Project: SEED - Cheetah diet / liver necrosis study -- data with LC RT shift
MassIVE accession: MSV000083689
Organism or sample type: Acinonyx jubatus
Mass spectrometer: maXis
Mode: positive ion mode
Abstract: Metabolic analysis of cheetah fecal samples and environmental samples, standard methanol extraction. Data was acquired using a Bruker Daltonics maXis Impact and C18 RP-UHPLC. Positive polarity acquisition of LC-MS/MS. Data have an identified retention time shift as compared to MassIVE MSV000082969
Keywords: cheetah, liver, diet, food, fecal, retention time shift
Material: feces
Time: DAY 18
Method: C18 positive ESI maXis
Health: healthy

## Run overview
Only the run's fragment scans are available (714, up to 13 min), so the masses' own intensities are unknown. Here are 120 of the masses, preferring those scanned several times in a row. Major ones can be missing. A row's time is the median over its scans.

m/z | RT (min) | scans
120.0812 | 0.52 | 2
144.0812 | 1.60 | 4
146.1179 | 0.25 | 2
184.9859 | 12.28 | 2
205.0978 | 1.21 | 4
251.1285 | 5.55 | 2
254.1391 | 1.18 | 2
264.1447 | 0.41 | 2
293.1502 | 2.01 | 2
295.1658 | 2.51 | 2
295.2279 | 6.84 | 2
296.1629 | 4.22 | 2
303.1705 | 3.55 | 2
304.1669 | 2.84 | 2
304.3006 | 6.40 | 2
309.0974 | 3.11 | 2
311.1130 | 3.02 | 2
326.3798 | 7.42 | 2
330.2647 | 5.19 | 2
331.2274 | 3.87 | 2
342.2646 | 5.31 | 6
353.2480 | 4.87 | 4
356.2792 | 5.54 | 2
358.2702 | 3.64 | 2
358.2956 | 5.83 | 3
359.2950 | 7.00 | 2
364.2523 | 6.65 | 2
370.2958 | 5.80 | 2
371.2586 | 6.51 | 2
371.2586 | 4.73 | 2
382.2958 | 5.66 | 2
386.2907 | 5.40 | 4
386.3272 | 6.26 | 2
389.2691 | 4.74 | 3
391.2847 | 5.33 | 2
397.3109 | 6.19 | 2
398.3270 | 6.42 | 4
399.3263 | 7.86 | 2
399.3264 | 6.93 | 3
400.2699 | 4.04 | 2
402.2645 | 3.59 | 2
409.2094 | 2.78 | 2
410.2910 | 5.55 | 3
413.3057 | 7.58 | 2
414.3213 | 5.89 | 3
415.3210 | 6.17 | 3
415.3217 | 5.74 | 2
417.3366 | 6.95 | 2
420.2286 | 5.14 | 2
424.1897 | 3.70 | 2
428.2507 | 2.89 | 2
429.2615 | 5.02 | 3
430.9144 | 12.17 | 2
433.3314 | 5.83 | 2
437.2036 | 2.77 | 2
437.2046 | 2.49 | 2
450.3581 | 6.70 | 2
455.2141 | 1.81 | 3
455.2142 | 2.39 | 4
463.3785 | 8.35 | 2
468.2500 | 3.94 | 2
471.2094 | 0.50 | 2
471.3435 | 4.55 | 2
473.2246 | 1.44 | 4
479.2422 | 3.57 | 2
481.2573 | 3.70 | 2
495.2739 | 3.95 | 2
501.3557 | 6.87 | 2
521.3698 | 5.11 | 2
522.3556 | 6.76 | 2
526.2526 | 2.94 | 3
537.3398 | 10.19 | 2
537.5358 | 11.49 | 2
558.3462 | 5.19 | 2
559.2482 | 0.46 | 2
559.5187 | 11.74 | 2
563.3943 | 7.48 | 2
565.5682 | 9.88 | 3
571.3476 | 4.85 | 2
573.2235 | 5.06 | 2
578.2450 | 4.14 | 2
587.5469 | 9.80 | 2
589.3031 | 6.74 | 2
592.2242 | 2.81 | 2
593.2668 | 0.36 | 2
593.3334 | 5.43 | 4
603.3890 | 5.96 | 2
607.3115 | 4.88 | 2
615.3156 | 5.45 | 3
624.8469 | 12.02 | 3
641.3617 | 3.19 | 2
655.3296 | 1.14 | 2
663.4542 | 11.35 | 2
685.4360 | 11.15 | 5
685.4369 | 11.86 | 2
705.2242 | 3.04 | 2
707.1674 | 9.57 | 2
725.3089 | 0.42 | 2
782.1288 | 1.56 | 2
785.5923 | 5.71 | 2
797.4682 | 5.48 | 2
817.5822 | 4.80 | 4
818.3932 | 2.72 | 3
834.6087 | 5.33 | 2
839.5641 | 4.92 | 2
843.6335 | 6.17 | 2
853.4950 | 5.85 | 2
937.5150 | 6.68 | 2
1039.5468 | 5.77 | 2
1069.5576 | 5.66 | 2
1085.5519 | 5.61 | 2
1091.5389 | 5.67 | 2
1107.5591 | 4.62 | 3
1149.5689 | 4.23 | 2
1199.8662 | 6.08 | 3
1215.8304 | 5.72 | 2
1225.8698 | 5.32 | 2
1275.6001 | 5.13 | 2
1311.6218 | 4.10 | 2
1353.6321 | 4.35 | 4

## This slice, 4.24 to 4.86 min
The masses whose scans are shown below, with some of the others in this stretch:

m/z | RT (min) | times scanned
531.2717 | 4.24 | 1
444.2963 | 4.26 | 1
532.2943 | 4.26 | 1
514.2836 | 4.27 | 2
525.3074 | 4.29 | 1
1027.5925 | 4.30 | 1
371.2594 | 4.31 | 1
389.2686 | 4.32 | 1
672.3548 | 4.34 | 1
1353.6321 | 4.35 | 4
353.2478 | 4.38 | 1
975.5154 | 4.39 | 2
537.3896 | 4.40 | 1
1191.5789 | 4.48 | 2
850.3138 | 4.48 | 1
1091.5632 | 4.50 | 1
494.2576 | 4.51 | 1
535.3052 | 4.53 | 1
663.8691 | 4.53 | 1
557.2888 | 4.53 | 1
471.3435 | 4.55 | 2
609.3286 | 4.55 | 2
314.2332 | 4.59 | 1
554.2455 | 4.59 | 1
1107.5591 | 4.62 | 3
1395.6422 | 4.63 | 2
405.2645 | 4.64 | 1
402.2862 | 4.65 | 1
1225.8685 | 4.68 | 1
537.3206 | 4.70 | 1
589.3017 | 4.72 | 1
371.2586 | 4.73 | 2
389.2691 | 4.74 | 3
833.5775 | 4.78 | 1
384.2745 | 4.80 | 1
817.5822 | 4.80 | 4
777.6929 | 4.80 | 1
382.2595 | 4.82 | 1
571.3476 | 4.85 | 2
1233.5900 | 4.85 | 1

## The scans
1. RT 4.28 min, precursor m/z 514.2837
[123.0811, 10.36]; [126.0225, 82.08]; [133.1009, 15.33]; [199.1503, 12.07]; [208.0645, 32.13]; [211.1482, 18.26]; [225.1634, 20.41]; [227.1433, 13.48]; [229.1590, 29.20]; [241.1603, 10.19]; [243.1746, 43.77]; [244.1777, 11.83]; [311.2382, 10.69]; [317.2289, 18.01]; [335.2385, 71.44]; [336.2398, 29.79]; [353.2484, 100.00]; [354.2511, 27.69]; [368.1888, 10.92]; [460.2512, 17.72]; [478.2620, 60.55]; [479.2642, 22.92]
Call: [M+H]+ of C26H43NO7S; best candidate, uncertain: 7-oxo-taurodeoxycholate, CC(CCC(=O)NCCS(=O)(=O)O)C1CCC2C3C(=O)CC4CC(O)CCC4(C)C3CC(O)C12C. Likely class: Steroids and steroid derivatives.
Peaks:
  123.0811 C8H11O+
  126.0225 C2H8NO3S+
  133.1009 C10H13+
  208.0645 C7H14NO4S+
  211.1482 C16H19+
  225.1634 C17H21+
  227.1433 C16H19O+
  229.1590 C16H21O+
  241.1603 C17H21O+
  243.1746 C17H23O+
  311.2382 C22H31O+
  317.2289 C24H29+
  335.2385 C24H31O+
  353.2484 C24H33O2+
  368.1888 C19H30NO4S+
  460.2512 C26H38NO4S+ (loss of 3 H2O)
  478.2620 C26H40NO5S+ (loss of 2 H2O)
Ranked candidates for C26H43NO7S [M+H]+:
  0.64 7-oxo-taurodeoxycholate, CC(CCC(=O)NCCS(=O)(=O)O)C1CCC2C3C(=O)CC4CC(O)CCC4(C)C3CC(O)C12C
  0.36 something else

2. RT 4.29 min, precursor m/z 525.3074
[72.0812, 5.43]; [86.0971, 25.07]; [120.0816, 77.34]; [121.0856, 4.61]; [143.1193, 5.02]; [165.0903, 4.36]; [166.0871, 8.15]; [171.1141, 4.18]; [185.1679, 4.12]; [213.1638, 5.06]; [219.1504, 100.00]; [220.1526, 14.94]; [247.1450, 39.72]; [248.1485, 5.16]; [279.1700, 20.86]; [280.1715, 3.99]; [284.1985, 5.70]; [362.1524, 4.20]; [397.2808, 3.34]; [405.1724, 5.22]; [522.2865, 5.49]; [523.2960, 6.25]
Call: Likely formula C29H40N4O5 ([M+H]+, ion C29H41N4O5+).
Peaks:
  72.0812 C4H10N+
  86.0971 C5H12N+
  120.0816 C8H10N+
  143.1193 C7H15N2O+
  166.0871 C9H12NO2+
  171.1141 C8H15N2O2+
  213.1638 C16H21+
  219.1504 C13H19N2O+
  247.1450 C14H19N2O2+
  279.1700 C15H23N2O3+
  284.1985 C14H26N3O3+
Ranked candidates for C29H40N4O5 [M+H]+:
  0.18 CC(C)CC(NC(=O)C(NC(=O)C(N)Cc1ccccc1)C(C)C)C(=O)NC(Cc1ccccc1)C(=O)O (in silico)
  0.05 CCC(C)C(NC(=O)C(NC(=O)C(N)Cc1ccccc1)C(C)C)C(=O)NC(Cc1ccccc1)C(=O)O (in silico)
  0.77 something else

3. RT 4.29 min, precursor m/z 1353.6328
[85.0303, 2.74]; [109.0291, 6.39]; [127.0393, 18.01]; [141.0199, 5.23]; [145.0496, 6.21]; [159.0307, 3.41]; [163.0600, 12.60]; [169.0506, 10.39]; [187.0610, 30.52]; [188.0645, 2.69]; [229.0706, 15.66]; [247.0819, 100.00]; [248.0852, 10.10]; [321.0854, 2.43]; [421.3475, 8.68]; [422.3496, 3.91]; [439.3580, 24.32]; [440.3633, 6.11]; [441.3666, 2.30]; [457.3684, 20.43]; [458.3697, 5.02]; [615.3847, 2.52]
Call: Best ion formula, uncertain: C63H101O31+.
Peaks:
  109.0291 C6H5O2+
  127.0393 C6H7O3+
  145.0496 C6H9O4+
  163.0600 C6H11O5+
  169.0506 C8H9O4+
  187.0610 C8H11O5+
  229.0706 C10H13O6+
  247.0819 C10H15O7+
  421.3475 C30H45O+
  439.3580 C30H47O2+
  457.3684 C30H49O3+

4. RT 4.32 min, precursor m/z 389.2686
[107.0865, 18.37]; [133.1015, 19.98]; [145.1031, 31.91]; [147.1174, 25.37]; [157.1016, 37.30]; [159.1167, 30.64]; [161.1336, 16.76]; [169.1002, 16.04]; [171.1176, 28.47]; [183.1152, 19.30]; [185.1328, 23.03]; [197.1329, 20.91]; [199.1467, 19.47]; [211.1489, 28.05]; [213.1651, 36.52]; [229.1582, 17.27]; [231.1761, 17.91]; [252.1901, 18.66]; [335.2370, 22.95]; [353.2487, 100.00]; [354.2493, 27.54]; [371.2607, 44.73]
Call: Ion formula C24H37O4+; adduct and structure open. Likely class: Steroids and steroid derivatives.
Peaks:
  107.0865 C8H11+
  133.1015 C10H13+
  147.1174 C11H15+
  157.1016 C12H13+
  159.1167 C12H15+
  161.1336 C12H17+
  171.1176 C13H15+
  185.1328 C14H17+
  197.1329 C15H17+
  211.1489 C16H19+
  213.1651 C16H21+
  231.1761 C16H23O+
  335.2370 C24H31O+ (loss of 3 H2O)
  353.2487 C24H33O2+ (loss of 2 H2O)
  371.2607 C24H35O3+ (loss of H2O)

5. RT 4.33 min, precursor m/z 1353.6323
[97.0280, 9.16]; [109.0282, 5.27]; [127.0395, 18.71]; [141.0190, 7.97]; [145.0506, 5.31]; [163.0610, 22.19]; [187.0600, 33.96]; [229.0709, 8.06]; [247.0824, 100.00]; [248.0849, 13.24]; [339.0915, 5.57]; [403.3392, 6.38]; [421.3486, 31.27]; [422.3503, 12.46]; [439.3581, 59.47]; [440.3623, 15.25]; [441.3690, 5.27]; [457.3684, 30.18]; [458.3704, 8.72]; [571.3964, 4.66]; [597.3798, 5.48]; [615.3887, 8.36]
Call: Best ion formula, uncertain: C63H101O31+.
Peaks:
  97.0280 C5H5O2+
  109.0282 C6H5O2+
  127.0395 C6H7O3+
  141.0190 C6H5O4+
  145.0506 C6H9O4+
  163.0610 C6H11O5+
  187.0600 C8H11O5+
  229.0709 C10H13O6+
  247.0824 C10H15O7+
  403.3392 C30H43+
  421.3486 C30H45O+
  439.3581 C30H47O2+
  457.3684 C30H49O3+

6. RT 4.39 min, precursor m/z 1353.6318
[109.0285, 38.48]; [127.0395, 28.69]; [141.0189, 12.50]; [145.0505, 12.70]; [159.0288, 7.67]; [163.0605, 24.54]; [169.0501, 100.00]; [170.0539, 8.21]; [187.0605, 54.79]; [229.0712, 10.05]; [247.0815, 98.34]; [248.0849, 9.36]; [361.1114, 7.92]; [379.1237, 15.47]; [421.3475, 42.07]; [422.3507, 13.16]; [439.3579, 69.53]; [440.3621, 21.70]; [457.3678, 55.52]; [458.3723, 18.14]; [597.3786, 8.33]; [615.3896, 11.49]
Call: Best ion formula, uncertain: C63H101O31+. Likely class: Organooxygen compounds.
Peaks:
  109.0285 C6H5O2+
  127.0395 C6H7O3+
  141.0189 C6H5O4+
  145.0505 C6H9O4+
  159.0288 C6H7O5+
  163.0605 C6H11O5+
  169.0501 C8H9O4+
  187.0605 C8H11O5+
  229.0712 C10H13O6+
  247.0815 C10H15O7+
  379.1237 C15H23O11+
  421.3475 C30H45O+
  439.3579 C30H47O2+
  457.3678 C30H49O3+

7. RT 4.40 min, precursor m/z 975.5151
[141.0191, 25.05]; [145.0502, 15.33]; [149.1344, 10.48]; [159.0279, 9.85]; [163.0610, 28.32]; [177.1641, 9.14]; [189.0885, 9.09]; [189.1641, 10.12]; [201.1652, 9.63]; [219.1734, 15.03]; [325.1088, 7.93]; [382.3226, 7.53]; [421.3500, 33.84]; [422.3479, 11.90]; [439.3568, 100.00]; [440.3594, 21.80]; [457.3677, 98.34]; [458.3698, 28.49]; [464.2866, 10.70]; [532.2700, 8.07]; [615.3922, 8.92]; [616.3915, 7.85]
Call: Likely formula C48H78O20 ([M+H]+, ion C48H79O20+).
Peaks:
  141.0191 C6H5O4+
  145.0502 C6H9O4+
  163.0610 C6H11O5+
  177.1641 C13H21+
  189.1641 C14H21+
  201.1652 C15H21+
  325.1088 C19H17O5+
  421.3500 C30H45O+
  439.3568 C30H47O2+
  457.3677 C30H49O3+
  615.3922 C36H55O8+

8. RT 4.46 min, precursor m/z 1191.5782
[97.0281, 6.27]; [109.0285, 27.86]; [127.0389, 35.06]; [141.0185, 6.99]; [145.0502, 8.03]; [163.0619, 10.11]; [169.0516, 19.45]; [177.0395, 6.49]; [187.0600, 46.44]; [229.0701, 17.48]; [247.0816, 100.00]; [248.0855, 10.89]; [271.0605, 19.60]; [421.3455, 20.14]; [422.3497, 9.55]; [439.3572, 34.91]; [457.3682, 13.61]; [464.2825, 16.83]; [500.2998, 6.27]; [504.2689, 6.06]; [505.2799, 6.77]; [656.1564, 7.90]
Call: Likely formula C57H90O26 ([M+H]+, ion C57H91O26+).
Peaks:
  97.0281 C5H5O2+
  109.0285 C6H5O2+
  127.0389 C6H7O3+
  141.0185 C6H5O4+
  145.0502 C6H9O4+
  177.0395 C6H9O6+
  187.0600 C8H11O5+
  247.0816 C10H15O7+
  271.0605 C15H11O5+
  439.3572 C30H47O2+
  457.3682 C30H49O3+
  505.2799 C28H41O8+
Ranked candidates for C57H90O26 [M+H]+:
  0.11 CC(=O)OCC1OC(OC2C(O)COC(OC3C(O)C(C)(C)CC4C5=CCC6C7(C)CCC(OC8OC(C(=O)O)C(O)C(O)C8OC8OC(CO)C(O)C(O)C8O)C(C)(CO)C7CCC6(C)C5(C)CCC43C)C2O)C(O)C(OC(C)=O)C1O (in silico)
  0.09 CC(=O)OCC1OC(OC2C(O)COC(OC3C(O)C(C)(C)CC4C5=CCC6C7(C)CCC(OC8OC(C(=O)O)C(O)C(O)C8OC8OC(CO)C(O)C(O)C8O)C(C)(CO)C7CCC6(C)C5(C)CCC43C)C2O)C(O)C(O)C1OC(C)=O (in silico)
  0.80 something else

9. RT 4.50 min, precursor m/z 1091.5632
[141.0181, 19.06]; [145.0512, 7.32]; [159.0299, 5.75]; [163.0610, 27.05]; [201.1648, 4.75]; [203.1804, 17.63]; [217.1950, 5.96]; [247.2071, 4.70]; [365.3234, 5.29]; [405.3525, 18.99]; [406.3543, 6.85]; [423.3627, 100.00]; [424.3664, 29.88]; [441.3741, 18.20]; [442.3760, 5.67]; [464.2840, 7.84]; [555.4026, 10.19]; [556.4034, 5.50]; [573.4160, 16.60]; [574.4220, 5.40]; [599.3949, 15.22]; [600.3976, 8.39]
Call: Likely formula C53H86O23 ([M+H]+, ion C53H87O23+).
Peaks:
  141.0181 C6H5O4+
  159.0299 C6H7O5+
  163.0610 C6H11O5+
  201.1648 C15H21+
  203.1804 C15H23+
  217.1950 C16H25+
  247.2071 C17H27O+
  405.3525 C30H45+
  423.3627 C30H47O+
  441.3741 C30H49O2+
Ranked candidates for C53H86O23 [M+H]+:
  0.09 CC1(C)CC(OC2OCC(O)C(O)C2O)C2(C)CCC3(C)C(=CCC4C5(C)CCC(OC6OC(C(=O)O)C(O)C(O)C6OC6OC(CO)C(O)C(O)C6OC6OC(CO)C(O)C(O)C6O)C(C)(CO)C5CCC43C)C2C1 (in silico)
  0.08 CC1(C)CC2C3=CCC4C5(C)CCC(OC6OC(C(=O)O)C(O)C(O)C6OC6OC(CO)C(O)C(O)C6OC6OC(CO)C(O)C(O)C6O)C(C)(CO)C5CCC4(C)C3(C)CCC2(C)CC1OC1OCC(O)C(O)C1O
  0.83 something else

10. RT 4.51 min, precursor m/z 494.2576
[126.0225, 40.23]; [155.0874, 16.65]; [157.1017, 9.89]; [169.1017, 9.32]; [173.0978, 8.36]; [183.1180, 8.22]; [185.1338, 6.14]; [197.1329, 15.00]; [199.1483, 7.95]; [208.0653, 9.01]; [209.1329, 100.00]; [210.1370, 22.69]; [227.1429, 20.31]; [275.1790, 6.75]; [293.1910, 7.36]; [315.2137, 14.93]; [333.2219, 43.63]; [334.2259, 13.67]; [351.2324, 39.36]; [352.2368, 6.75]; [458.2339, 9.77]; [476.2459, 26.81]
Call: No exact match. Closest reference: taurohyocholic acid, CC(CCC(=O)NCCS(=O)(=O)O)C1CCC2C3C(O)C(O)C4CC(O)CCC4(C)C3CCC12C ([M+H-H2O]+ 498.2884), shifted by -4.0313 (-H4). Ion formula C26H40NO6S+. The scaffold is a hypothesis.
Peaks:
  126.0225 C2H8NO3S+
  157.1017 C12H13+
  169.1017 C13H13+
  183.1180 C14H15+
  185.1338 C14H17+
  197.1329 C15H17+
  199.1483 C15H19+
  208.0653 C7H14NO4S+
  209.1329 C16H17+
  227.1429 C16H19O+
  315.2137 C21H31S+
  333.2219 C24H29O+
  351.2324 C24H31O2+
  476.2459 C26H38NO5S+ (loss of H2O)

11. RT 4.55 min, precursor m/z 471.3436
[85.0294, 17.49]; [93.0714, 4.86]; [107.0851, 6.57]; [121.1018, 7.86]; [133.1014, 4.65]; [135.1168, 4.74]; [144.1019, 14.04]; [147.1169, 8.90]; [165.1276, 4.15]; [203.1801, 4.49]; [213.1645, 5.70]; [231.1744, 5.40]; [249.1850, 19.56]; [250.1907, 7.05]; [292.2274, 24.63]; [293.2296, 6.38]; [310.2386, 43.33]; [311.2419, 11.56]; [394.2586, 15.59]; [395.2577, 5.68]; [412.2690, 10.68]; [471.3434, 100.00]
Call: Best ion formula, uncertain: C25H47N2O6+.
Peaks:
  85.0294 C4H5O2+
  107.0851 C8H11+
  121.1018 C9H13+
  133.1014 C10H13+
  135.1168 C10H15+
  144.1019 C7H14NO2+
  147.1169 C11H15+
  165.1276 C11H17O+
  203.1801 C15H23+
  213.1645 C16H21+
  231.1744 C16H23O+
  249.1850 C16H25O2+
  292.2274 C18H30NO2+
  310.2386 C18H32NO3+
  394.2586 C22H36NO5+
  412.2690 C22H38NO6+ (loss of C3H9N)
  471.3434 precursor

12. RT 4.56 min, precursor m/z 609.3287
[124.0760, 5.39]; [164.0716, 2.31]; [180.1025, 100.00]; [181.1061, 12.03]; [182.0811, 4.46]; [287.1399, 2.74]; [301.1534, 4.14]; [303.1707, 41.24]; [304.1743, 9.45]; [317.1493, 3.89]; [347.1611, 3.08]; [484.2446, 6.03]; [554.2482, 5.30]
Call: Likely formula C33H44N4O7 ([M+H]+, ion C33H45N4O7+). Likely class: Tetrapyrroles and derivatives.
Peaks:
  124.0760 C7H10NO+
  180.1025 C10H14NO2+
  182.0811 C9H12NO3+
  303.1707 C17H23N2O3+
  484.2446 C26H34N3O6+

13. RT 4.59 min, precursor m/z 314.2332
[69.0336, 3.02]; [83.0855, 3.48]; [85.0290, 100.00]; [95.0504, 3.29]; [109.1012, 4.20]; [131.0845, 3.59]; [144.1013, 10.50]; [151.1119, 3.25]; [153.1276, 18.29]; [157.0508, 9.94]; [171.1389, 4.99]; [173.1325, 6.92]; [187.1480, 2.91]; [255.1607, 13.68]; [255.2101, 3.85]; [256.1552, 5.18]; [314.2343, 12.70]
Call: Fragments are those of a acylcarnitine. Mass fits CAR 10:1, C17H31NO4, as [M+H]+.
Peaks:
  85.0290 C4H5O2+
  109.1012 C8H13+
  153.1276 C10H17O+
  157.0508 C7H9O4+
  171.1389 C10H19O2+
  255.1607 C14H23O4+ (loss of C3H9N)
  256.1552 C13H22NO4+ (loss of C4H10)
  314.2343 precursor

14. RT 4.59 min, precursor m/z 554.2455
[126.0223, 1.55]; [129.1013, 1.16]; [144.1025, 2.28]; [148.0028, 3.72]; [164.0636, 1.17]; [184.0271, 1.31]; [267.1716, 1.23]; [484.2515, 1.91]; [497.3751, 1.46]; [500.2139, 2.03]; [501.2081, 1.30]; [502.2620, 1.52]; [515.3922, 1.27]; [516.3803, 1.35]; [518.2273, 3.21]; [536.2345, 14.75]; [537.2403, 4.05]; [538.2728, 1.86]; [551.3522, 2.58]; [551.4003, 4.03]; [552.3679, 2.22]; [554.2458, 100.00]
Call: Best formula C28H33ClFN7O2 as [M+H]+; not identified further.
Peaks:
  144.1025 C7H14NO2+
  164.0636 C7H12ClFN+
  484.2515 C26H34ClFN6+•
  500.2139 C25H30ClFN6O2+•
  518.2273 C28H30ClFN7+ (loss of 2 H2O)
  536.2345 C28H32ClFN7O+ (loss of H2O)
  554.2458 precursor

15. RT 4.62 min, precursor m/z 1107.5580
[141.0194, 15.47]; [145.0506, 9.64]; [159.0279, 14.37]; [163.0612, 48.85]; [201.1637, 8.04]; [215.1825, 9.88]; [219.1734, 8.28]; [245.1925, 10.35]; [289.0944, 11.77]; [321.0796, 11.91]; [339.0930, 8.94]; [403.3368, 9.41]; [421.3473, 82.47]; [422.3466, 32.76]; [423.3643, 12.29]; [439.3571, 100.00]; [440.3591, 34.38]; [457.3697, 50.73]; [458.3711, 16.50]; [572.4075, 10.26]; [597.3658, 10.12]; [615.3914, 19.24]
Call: [M+H]+ of C53H86O24; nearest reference C12=CCC3C4(C)CCC(OC5OC(C(=O)O)C(O)C(O)C5OC5OC(CO)C(O)C(O)C5O)C(C)(CO)C4CCC3(C)C1(C)CCC1(C)C2CC(C)(C)C(O)C1OC1OCC(O)C(OC2OC(CO)C(O)C(O)C2O)C1O, or a close isomer. Compound class: Lipids and lipid-like molecules / Prenol lipids.
Peaks:
  141.0194 C6H5O4+
  145.0506 C6H9O4+
  163.0612 C6H11O5+
  201.1637 C15H21+
  339.0930 C12H19O11+
  403.3368 C30H43+
  421.3473 C30H45O+
  423.3643 C30H47O+
  439.3571 C30H47O2+
  457.3697 C30H49O3+
  615.3914 C36H55O8+

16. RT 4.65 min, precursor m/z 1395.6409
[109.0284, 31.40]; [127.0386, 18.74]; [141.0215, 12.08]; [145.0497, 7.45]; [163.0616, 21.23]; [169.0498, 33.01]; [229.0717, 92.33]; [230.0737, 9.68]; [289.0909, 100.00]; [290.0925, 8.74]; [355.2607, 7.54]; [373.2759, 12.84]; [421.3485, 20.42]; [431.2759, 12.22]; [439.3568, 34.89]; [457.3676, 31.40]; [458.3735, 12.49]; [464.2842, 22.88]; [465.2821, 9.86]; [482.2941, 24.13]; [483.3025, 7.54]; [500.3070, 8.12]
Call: Best ion formula, uncertain: C70H95N10O16S2+. This ion alone may not settle the call.
Peaks:
  109.0284 C6H5O2+
  127.0386 C6H7O3+
  141.0215 C3H9O4S+
  145.0497 C6H9O4+
  169.0498 C8H9O4+

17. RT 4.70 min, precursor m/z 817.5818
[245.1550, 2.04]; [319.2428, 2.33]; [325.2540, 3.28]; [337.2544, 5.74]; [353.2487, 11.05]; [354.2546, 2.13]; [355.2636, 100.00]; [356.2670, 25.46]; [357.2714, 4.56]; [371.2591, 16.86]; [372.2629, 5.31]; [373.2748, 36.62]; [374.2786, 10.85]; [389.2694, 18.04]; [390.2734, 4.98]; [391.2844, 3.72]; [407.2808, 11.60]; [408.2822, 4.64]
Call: Ion formula C48H81O10+; adduct and structure open. Likely class: Steroids and steroid derivatives.
Peaks:
  337.2544 C24H33O+
  353.2487 C24H33O2+
  355.2636 C24H35O2+
  371.2591 C24H35O3+
  373.2748 C24H37O3+
  389.2694 C24H37O4+
  407.2808 C24H39O5+

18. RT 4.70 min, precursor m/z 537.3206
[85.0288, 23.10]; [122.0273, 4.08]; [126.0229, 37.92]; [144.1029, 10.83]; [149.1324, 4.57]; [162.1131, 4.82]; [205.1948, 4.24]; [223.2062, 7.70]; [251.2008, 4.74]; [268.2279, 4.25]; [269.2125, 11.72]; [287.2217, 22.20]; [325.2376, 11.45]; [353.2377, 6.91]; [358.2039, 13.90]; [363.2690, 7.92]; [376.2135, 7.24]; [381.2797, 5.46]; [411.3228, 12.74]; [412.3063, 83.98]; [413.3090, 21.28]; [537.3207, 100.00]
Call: Likely formula C25H48N2O8S ([M+H]+, ion C25H49N2O8S+). Likely class: Fatty Acyls.
Peaks:
  85.0288 C4H5O2+
  122.0273 C3H8NO2S+
  126.0229 C2H8NO3S+
  144.1029 C7H14NO2+
  149.1324 C11H17+
  162.1131 C7H16NO3+
  205.1948 C15H25+
  223.2062 C15H27O+
  251.2008 C16H27O2+
  268.2279 C16H30NO2+
  269.2125 C16H29O3+
  287.2217 C16H31O4+
  325.2376 C19H33O4+
  353.2377 C17H37O5S+
  363.2690 C18H39N2O3S+
  381.2797 C18H41N2O4S+
  411.3228 C23H43N2O4+
  412.3063 C23H42NO5+
  537.3207 precursor
Ranked candidates for C25H48N2O8S [M+H]+:
  0.22 C[N+](C)(C)CC(CC(=O)[O-])OC(=O)CCCCCCCCCCCCCCC(=O)NCCS(=O)(=O)O (in silico)
  0.78 something else

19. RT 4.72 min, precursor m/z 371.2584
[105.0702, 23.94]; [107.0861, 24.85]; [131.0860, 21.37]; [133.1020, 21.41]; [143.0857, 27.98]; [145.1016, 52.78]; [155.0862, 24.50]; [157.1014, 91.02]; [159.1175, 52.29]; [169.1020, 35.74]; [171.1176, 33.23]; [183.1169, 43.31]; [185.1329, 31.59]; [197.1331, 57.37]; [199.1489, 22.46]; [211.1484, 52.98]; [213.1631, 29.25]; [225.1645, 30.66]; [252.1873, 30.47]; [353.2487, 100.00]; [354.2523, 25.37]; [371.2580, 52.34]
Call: Ion formula C24H35O3+; adduct and structure open. Likely class: Steroids and steroid derivatives.
Peaks:
  105.0702 C8H9+
  107.0861 C8H11+
  131.0860 C10H11+
  133.1020 C10H13+
  143.0857 C11H11+
  145.1016 C11H13+
  155.0862 C12H11+
  157.1014 C12H13+
  159.1175 C12H15+
  169.1020 C13H13+
  171.1176 C13H15+
  183.1169 C14H15+
  185.1329 C14H17+
  197.1331 C15H17+
  199.1489 C15H19+
  211.1484 C16H19+
  225.1645 C17H21+
  252.1873 C19H24+•
  353.2487 C24H33O2+ (loss of H2O)
  371.2580 precursor

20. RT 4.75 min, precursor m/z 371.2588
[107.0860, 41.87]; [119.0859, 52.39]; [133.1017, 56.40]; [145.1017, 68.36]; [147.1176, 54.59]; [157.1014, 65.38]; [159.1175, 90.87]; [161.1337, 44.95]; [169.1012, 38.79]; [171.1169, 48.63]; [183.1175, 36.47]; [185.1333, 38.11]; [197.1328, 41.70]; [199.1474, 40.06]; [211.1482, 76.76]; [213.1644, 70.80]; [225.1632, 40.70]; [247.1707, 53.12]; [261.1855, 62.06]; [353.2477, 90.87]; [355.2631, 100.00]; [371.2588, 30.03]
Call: Ion formula C24H35O3+; adduct and structure open. Likely class: Steroids and steroid derivatives.
Peaks:
  107.0860 C8H11+
  119.0859 C9H11+
  133.1017 C10H13+
  145.1017 C11H13+
  147.1176 C11H15+
  157.1014 C12H13+
  159.1175 C12H15+
  161.1337 C12H17+
  169.1012 C13H13+
  171.1169 C13H15+
  183.1175 C14H15+
  185.1333 C14H17+
  197.1328 C15H17+
  211.1482 C16H19+
  213.1644 C16H21+
  247.1707 C16H23O2+
  261.1855 C17H25O2+
  353.2477 C24H33O2+ (loss of H2O)
  371.2588 precursor

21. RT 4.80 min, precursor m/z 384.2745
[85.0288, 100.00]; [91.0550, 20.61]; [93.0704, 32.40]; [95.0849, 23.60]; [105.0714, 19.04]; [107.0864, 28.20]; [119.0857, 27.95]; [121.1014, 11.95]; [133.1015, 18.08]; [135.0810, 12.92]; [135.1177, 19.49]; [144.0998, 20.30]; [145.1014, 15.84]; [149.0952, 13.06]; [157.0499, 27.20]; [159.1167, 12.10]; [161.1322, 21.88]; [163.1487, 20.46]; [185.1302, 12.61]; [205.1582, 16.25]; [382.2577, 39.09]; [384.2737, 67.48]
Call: Best ion formula, uncertain: C21H38NO5+.
Peaks:
  85.0288 C4H5O2+
  91.0550 C7H7+
  93.0704 C7H9+
  95.0849 C7H11+
  107.0864 C8H11+
  119.0857 C9H11+
  121.1014 C9H13+
  133.1015 C10H13+
  135.0810 C9H11O+
  135.1177 C10H15+
  145.1014 C11H13+
  157.0499 C7H9O4+
  159.1167 C12H15+
  161.1322 C12H17+
  163.1487 C12H19+
  384.2737 precursor

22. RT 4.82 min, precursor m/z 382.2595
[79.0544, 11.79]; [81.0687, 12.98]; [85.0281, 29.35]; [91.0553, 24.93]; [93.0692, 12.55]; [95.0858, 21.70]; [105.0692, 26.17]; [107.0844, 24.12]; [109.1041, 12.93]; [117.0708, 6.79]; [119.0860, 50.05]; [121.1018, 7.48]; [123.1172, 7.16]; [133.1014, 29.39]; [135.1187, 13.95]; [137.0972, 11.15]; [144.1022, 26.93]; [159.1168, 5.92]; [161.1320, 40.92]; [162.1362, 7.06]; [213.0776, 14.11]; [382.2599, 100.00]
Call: [M+H]+ of CAR 14:3;O, C21H35NO5 (rule-based lipid annotation).
Peaks:
  79.0544 C6H7+
  85.0281 C4H5O2+
  91.0553 C7H7+
  95.0858 C7H11+
  117.0708 C9H9+
  119.0860 C9H11+
  121.1018 C9H13+
  123.1172 C9H15+
  133.1014 C10H13+
  137.0972 C9H13O+
  144.1022 C7H14NO2+
  159.1168 C12H15+
  382.2599 precursor

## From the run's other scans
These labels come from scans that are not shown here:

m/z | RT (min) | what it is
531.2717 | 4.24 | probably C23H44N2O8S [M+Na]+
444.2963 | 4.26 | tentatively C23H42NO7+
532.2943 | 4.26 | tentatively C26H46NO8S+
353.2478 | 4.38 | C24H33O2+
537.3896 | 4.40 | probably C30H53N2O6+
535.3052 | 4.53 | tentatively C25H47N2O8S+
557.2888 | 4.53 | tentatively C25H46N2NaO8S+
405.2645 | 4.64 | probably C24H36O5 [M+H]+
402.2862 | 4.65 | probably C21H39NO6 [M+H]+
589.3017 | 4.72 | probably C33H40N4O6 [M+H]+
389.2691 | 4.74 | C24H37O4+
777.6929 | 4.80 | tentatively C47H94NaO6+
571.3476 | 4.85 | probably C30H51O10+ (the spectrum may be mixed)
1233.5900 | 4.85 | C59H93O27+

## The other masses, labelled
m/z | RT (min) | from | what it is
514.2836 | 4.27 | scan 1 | tentatively 7-oxo-taurodeoxycholate, C26H43NO7S [M+H]+
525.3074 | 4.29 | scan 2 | probably C29H40N4O5 [M+H]+
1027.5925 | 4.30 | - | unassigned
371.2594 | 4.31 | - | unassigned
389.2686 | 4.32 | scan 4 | C24H37O4+
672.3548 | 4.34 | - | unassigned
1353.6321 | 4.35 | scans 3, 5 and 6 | tentatively C63H101O31+
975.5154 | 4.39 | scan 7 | probably C48H78O20 [M+H]+
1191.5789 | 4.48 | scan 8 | probably C57H90O26 [M+H]+
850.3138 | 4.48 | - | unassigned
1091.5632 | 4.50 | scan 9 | probably C53H86O23 [M+H]+
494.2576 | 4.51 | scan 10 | C26H40NO6S+
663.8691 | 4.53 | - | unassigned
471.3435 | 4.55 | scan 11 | tentatively C25H47N2O6+
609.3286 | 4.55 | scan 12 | probably C33H44N4O7 [M+H]+
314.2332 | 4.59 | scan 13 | CAR 10:1, C17H31NO4 [M+H]+
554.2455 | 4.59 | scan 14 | probably C28H33ClFN7O2 [M+H]+
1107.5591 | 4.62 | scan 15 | tentatively CC1(C)CC2C3=CCC4C5(C)CCC(OC6OC(C(=O)O)C(O)C(O)C6OC6OC(CO)C(O)C(O)C6O)C(C)(CO)C5CCC4(C)C3(C)CCC2(C)C(OC2OCC(O)C(OC3OC(CO)C(O)C(O)C3O)C2O)C1O or an isomer, C53H86O24 [M+H]+
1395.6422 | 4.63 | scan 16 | tentatively C70H95N10O16S2+
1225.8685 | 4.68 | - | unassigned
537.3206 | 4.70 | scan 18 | probably C25H48N2O8S [M+H]+
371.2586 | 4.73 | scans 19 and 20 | C24H35O3+
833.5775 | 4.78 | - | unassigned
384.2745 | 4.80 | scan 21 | tentatively C21H38NO5+
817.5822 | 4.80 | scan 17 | C48H81O10+
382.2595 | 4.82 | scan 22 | CAR 14:3;O, C21H35NO5 [M+H]+